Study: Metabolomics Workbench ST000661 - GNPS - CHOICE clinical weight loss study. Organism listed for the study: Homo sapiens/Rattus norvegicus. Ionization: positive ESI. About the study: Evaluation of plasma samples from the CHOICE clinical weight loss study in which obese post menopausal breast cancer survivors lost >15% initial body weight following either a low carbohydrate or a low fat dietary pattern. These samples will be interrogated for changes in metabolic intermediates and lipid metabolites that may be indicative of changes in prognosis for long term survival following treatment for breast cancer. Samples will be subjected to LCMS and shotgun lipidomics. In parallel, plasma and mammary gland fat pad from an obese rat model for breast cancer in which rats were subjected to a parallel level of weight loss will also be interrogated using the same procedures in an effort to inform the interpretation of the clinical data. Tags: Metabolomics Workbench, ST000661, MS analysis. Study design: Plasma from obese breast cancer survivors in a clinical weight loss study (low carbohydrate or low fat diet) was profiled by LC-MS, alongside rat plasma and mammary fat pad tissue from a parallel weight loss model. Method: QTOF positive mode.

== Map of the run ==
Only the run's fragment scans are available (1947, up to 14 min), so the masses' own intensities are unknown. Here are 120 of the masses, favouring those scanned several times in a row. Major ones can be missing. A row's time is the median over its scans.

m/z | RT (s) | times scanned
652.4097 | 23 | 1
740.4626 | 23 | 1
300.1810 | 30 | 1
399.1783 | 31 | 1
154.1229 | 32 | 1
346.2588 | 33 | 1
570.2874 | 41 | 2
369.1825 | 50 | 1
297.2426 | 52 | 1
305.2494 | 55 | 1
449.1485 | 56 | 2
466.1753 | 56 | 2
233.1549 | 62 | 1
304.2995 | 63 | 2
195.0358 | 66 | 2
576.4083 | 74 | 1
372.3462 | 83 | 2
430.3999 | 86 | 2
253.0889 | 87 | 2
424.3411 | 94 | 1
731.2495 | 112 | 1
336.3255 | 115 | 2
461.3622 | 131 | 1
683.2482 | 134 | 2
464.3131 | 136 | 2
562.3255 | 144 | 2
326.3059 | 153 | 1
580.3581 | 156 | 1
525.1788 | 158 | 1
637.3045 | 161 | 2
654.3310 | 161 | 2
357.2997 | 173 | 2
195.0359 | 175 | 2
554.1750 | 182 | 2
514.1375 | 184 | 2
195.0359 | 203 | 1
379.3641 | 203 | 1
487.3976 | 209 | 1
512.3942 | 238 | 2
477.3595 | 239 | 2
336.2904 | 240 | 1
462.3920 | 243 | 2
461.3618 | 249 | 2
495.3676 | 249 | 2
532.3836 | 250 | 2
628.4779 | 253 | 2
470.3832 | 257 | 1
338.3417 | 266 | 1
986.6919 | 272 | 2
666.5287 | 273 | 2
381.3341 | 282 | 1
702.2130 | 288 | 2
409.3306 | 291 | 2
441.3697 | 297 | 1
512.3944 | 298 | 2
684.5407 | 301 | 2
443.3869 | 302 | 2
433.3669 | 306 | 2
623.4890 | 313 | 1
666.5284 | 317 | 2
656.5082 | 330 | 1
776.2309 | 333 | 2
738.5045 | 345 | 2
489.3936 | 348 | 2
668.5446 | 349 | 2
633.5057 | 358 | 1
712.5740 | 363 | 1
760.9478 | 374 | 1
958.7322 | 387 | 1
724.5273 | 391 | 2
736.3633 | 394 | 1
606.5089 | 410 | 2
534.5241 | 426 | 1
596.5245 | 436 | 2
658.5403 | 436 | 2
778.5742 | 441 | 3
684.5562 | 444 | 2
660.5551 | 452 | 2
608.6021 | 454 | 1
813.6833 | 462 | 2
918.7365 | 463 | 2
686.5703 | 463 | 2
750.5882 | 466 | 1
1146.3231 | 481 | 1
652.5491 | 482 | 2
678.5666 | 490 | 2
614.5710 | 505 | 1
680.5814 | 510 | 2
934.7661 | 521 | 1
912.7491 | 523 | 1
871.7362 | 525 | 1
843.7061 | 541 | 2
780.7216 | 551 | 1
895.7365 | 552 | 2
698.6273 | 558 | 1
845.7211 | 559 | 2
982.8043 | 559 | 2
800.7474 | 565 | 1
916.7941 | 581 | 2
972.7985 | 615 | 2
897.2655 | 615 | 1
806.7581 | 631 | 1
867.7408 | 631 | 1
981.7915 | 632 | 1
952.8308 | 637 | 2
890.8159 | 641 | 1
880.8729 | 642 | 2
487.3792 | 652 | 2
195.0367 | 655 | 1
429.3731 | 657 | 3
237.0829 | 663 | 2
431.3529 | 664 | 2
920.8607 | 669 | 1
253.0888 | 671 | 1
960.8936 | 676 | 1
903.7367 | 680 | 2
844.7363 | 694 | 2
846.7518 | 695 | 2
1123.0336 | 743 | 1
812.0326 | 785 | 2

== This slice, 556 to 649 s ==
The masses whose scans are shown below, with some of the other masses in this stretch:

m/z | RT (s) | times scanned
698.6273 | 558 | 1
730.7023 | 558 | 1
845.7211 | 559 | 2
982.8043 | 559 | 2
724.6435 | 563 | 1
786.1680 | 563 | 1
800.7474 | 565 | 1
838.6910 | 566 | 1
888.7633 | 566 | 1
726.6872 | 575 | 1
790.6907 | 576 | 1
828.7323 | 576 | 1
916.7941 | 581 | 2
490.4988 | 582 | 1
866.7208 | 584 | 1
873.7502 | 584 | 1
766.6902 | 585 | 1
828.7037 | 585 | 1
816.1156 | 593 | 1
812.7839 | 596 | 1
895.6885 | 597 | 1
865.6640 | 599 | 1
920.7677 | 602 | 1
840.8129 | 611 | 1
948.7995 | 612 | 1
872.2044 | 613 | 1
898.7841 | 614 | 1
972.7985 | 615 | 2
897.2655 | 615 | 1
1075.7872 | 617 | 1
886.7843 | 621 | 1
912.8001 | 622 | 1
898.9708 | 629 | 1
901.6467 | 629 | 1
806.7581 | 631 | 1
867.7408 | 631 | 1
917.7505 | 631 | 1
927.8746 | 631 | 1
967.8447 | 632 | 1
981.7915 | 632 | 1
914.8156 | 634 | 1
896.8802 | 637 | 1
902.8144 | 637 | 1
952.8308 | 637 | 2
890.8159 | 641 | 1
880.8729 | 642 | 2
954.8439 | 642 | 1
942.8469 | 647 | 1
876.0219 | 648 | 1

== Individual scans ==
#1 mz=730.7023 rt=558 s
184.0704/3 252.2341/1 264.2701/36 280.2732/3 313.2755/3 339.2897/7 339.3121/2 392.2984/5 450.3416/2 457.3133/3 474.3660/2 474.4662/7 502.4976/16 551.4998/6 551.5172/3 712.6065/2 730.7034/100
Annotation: Tentative formulas, best first: C48H92NO3+, score 0.20.

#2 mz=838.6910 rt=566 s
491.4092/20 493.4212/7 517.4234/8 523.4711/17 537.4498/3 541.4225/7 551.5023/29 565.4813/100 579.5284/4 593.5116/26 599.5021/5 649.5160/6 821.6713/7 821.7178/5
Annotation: Ion formula probably C53H92NO6+.
Assigned peaks: m/z 491.4092 C31H55O4+ | m/z 523.4711 C33H63O4+ | m/z 551.5023 C35H67O4+ | m/z 565.4813 C35H65O5+ | m/z 599.5021 C39H67O4+ | m/z 821.6713 C53H89O6+ loss of NH3

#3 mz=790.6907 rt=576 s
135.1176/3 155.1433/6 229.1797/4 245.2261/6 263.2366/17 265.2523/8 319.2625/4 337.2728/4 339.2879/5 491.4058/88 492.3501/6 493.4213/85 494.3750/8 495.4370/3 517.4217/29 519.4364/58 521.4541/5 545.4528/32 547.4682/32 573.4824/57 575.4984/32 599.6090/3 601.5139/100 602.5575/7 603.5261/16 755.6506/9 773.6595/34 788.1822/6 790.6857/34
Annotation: Ion formula C49H92NO6+; adduct and structure open. A better scan would help confirm this.

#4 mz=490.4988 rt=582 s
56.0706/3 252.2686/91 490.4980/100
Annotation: Tentative formulas, best first: C33H64NO+, score 0.34.

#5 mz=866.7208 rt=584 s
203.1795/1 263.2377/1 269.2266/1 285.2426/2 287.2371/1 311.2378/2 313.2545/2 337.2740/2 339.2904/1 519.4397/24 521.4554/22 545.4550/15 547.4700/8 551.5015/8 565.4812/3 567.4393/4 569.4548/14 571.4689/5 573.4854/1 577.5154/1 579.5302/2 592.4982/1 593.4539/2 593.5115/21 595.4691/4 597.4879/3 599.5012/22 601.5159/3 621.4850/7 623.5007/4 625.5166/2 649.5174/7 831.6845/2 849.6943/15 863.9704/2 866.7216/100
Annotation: Level 3: TG 52:7 | C55H92O6 | [M+NH4]+.
Assigned peaks: m/z 203.1795 C15H23+ | m/z 263.2377 C18H31O+ | m/z 269.2266 C20H29+ | m/z 285.2426 C17H33O3+ | m/z 287.2371 C20H31O+ | m/z 311.2378 C22H31O+ | m/z 313.2545 C22H33O+ | m/z 337.2740 C21H37O3+ | m/z 339.2904 C21H39O3+ | m/z 519.4397 C33H59O4+ | m/z 521.4554 C33H61O4+ | m/z 545.4550 C35H61O4+ | m/z 565.4812 C35H65O5+ | m/z 567.4393 C37H59O4+ | m/z 569.4548 C37H61O4+ | m/z 592.4982 C36H66NO5+ | m/z 597.4879 C39H65O4+ | m/z 649.5174 C43H69O4+ | m/z 831.6845 C55H91O5+ loss of H2O + NH3 | m/z 849.6943 C55H93O6+ loss of NH3 | m/z 866.7216 C55H96NO6+ (precursor)

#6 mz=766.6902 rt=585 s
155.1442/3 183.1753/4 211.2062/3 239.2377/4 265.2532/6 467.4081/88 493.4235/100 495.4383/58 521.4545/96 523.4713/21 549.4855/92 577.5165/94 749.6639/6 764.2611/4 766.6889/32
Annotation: Level 3: TG 44:1 | C47H88O6 | [M+NH4]+.
Assigned peaks: m/z 265.2532 C18H33O+ | m/z 523.4713 C33H63O4+ | m/z 749.6639 C47H89O6+ loss of NH3 | m/z 766.6889 C47H92NO6+ (precursor)

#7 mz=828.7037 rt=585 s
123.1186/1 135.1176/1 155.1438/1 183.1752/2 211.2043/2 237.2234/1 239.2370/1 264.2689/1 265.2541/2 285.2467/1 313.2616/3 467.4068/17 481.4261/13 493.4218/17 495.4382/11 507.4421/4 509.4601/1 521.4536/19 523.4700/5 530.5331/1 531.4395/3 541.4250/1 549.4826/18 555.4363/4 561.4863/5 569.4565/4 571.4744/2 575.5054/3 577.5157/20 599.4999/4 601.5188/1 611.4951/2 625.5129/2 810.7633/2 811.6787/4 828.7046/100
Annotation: triacylglycerol; TG 49:5; C52H90O6; [M+NH4]+.
Assigned peaks: m/z 135.1176 C10H15+ | m/z 155.1438 C10H19O+ | m/z 183.1752 C12H23O+ | m/z 239.2370 C16H31O+ | m/z 264.2689 C18H34N+ | m/z 265.2541 C18H33O+ | m/z 481.4261 C30H57O4+ | m/z 507.4421 C32H59O4+ | m/z 530.5331 C36H68NO+ | m/z 531.4395 C34H59O4+ | m/z 541.4250 C35H57O4+ | m/z 561.4863 C36H65O4+ | m/z 569.4565 C37H61O4+ | m/z 571.4744 C37H63O4+ | m/z 575.5054 C37H67O4+ | m/z 601.5188 C39H69O4+ | m/z 611.4951 C39H65NO4+• | m/z 811.6787 C52H91O6+ loss of NH3 | m/z 828.7046 C52H94NO6+ (precursor)

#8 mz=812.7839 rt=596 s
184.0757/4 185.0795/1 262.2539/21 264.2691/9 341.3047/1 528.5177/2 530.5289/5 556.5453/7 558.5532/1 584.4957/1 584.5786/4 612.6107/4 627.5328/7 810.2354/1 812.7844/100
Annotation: Ion formula probably C54H102NO3+. Confidence 0.64.
Assigned peaks: m/z 262.2539 C18H32N+ | m/z 264.2691 C18H34N+ | m/z 528.5177 C36H66NO+ | m/z 530.5289 C36H68NO+ | m/z 556.5453 C38H70NO+ | m/z 584.5786 C40H74NO+ | m/z 612.6107 C42H78NO+ | m/z 812.7844 C54H102NO3+ (precursor)

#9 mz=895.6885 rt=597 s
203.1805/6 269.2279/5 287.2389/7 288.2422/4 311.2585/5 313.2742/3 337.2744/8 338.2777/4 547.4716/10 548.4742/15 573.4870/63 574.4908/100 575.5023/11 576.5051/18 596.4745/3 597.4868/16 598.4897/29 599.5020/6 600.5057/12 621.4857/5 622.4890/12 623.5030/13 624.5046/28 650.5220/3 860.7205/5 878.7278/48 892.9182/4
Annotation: Tentatively the lipid PE 46:5 (C51H92NO8P, [M+NH4]+). Confidence 0.58.
Assigned peaks: m/z 203.1805 C15H23+ | m/z 269.2279 C20H29+ | m/z 287.2389 C20H31O+ | m/z 311.2585 C19H35O3+ | m/z 337.2744 C21H37O3+

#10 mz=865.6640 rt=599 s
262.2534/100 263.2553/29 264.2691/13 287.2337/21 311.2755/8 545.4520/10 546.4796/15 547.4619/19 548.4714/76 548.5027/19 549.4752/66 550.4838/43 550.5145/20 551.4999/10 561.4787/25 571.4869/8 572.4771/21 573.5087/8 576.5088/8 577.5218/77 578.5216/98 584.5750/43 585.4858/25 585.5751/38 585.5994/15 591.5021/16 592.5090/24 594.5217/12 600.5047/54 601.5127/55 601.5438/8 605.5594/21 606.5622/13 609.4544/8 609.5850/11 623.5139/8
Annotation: Ion formula probably C53H94KO6+. Confidence 0.85. Likely class: Glycerolipids. Another ion of the same compound would help confirm this.
Assigned peaks: m/z 311.2755 C23H35+ | m/z 545.4520 C37H62K+ | m/z 548.4714 C37H65K+• | m/z 550.5145 C39H66O+• | m/z 551.4999 C37H68K+ | m/z 561.4787 C38H66K+ | m/z 571.4869 C36H68KO2+ | m/z 573.5087 C34H69O6+ | m/z 577.5218 C37H69O4+ | m/z 578.5216 C39H71K+• | m/z 585.5751 C39H78K+ | m/z 585.5994 C41H77O+ | m/z 591.5021 C37H67O5+ | m/z 592.5090 C37H68O5+• | m/z 600.5047 C41H69K+• | m/z 601.5127 C41H70K+ | m/z 601.5438 C36H73O6+ | m/z 609.4544 C34H66KO6+ | m/z 609.5850 C39H77O4+

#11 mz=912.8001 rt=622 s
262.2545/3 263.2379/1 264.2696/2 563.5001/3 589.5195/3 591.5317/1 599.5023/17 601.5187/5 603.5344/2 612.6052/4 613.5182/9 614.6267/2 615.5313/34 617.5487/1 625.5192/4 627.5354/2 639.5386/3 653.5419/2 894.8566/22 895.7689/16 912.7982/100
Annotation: Ion formula C58H106NO6+; adduct and structure open.

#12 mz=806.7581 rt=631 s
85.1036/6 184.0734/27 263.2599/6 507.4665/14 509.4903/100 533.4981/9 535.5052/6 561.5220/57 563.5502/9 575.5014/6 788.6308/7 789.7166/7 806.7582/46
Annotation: Ion formula C51H100NO5+; adduct and structure open. A better scan would help confirm this.

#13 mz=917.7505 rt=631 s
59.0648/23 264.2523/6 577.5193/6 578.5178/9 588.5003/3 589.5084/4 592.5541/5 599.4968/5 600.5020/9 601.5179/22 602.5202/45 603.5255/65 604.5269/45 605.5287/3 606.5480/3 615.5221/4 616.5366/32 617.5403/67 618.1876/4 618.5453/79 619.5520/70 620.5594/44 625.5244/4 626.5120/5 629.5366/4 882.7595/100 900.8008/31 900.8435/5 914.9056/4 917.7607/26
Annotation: Ion formula C58H102NaO6+; adduct and structure open. Another ion of the same compound would help confirm this.

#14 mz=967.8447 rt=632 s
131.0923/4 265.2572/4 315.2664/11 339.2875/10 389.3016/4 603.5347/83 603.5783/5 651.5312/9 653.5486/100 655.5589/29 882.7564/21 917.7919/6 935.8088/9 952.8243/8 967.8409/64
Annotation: Ion formula probably C61H111N2O6+. Another ion of the same compound would help confirm this. Confidence 0.75.
Assigned peaks: m/z 315.2664 C17H35N2O3+ | m/z 389.3016 C20H41N2O5+ | m/z 651.5312 C38H71N2O6+ | m/z 655.5589 C42H73NO4+• | m/z 882.7564 C56H100NO6+ loss of C5H11N | m/z 967.8409 C61H111N2O6+ (precursor)

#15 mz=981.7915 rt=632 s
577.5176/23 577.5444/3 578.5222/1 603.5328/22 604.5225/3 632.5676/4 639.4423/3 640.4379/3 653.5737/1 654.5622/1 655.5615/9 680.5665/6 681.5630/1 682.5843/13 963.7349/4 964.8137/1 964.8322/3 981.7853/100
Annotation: Ion formula probably C63H106NaO6+.
Assigned peaks: m/z 603.5328 C37H72NaO4+ | m/z 639.4423 C41H60NaO4+ | m/z 981.7853 C63H106NaO6+ (precursor)

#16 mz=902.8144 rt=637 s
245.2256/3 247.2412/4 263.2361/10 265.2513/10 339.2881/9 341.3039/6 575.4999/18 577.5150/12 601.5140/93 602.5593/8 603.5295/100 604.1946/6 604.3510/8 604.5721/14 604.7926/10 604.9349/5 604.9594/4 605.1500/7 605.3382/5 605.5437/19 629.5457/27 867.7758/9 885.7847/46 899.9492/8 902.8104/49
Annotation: Ion formula C57H108NO6+; adduct and structure open. Another ion of the same compound would help confirm this.

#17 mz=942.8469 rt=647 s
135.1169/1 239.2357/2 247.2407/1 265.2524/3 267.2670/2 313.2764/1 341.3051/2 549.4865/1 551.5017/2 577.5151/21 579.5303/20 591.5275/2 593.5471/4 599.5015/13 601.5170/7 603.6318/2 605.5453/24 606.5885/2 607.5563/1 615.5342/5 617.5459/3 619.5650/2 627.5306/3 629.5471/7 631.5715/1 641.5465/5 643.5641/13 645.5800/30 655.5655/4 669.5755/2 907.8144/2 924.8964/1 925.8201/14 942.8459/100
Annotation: triacylglycerol; TG 57:4; C60H108O6; [M+NH4]+.
Assigned peaks: m/z 265.2524 C18H33O+ | m/z 313.2764 C19H37O3+ | m/z 341.3051 C21H41O3+ | m/z 615.5342 C40H71O4+ | m/z 619.5650 C40H75O4+ | m/z 643.5641 C42H75O4+ | m/z 645.5800 C42H77O4+ | m/z 655.5655 C43H75O4+ | m/z 907.8144 C60H107O5+ loss of H2O + NH3 | m/z 925.8201 C60H109O6+ loss of NH3 | m/z 942.8459 C60H112NO6+ (precursor)

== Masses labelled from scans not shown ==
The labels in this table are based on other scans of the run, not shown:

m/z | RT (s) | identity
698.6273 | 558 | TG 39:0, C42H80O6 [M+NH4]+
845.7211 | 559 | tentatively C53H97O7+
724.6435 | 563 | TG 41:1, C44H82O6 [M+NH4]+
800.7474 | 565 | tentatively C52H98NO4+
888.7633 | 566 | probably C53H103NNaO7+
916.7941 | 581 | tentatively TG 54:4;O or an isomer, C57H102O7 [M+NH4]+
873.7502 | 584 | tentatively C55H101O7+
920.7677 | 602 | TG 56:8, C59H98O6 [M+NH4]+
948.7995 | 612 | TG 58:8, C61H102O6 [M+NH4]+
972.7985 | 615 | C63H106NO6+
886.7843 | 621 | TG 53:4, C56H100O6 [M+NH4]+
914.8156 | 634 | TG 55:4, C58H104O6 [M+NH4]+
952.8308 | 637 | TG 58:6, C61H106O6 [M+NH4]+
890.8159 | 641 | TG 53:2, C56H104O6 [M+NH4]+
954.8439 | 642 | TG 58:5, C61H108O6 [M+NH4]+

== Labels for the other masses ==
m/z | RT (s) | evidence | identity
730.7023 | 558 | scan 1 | unknown
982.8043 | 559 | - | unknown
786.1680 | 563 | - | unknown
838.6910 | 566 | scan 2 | tentatively C53H92NO6+
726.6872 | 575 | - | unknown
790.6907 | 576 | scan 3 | probably C49H92NO6+
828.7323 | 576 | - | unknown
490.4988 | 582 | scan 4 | unknown
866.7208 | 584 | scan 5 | TG 52:7, C55H92O6 [M+NH4]+
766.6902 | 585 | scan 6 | TG 44:1, C47H88O6 [M+NH4]+
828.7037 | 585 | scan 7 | TG 49:5, C52H90O6 [M+NH4]+
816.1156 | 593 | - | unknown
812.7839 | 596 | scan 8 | tentatively C54H102NO3+
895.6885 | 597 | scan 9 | tentatively PE 46:5, C51H92NO8P [M+NH4]+
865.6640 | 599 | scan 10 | tentatively C53H94KO6+
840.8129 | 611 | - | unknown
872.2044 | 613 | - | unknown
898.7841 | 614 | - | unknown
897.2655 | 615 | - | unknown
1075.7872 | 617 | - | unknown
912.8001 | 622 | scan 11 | probably C58H106NO6+
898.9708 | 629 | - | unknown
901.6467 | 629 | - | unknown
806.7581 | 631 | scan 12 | probably C51H100NO5+
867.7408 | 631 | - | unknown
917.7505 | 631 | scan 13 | probably C58H102NaO6+
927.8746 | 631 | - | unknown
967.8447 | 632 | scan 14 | tentatively C61H111N2O6+
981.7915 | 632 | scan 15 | tentatively C63H106NaO6+
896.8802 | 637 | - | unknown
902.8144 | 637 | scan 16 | probably C57H108NO6+
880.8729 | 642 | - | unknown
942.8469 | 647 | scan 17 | TG 57:4, C60H108O6 [M+NH4]+
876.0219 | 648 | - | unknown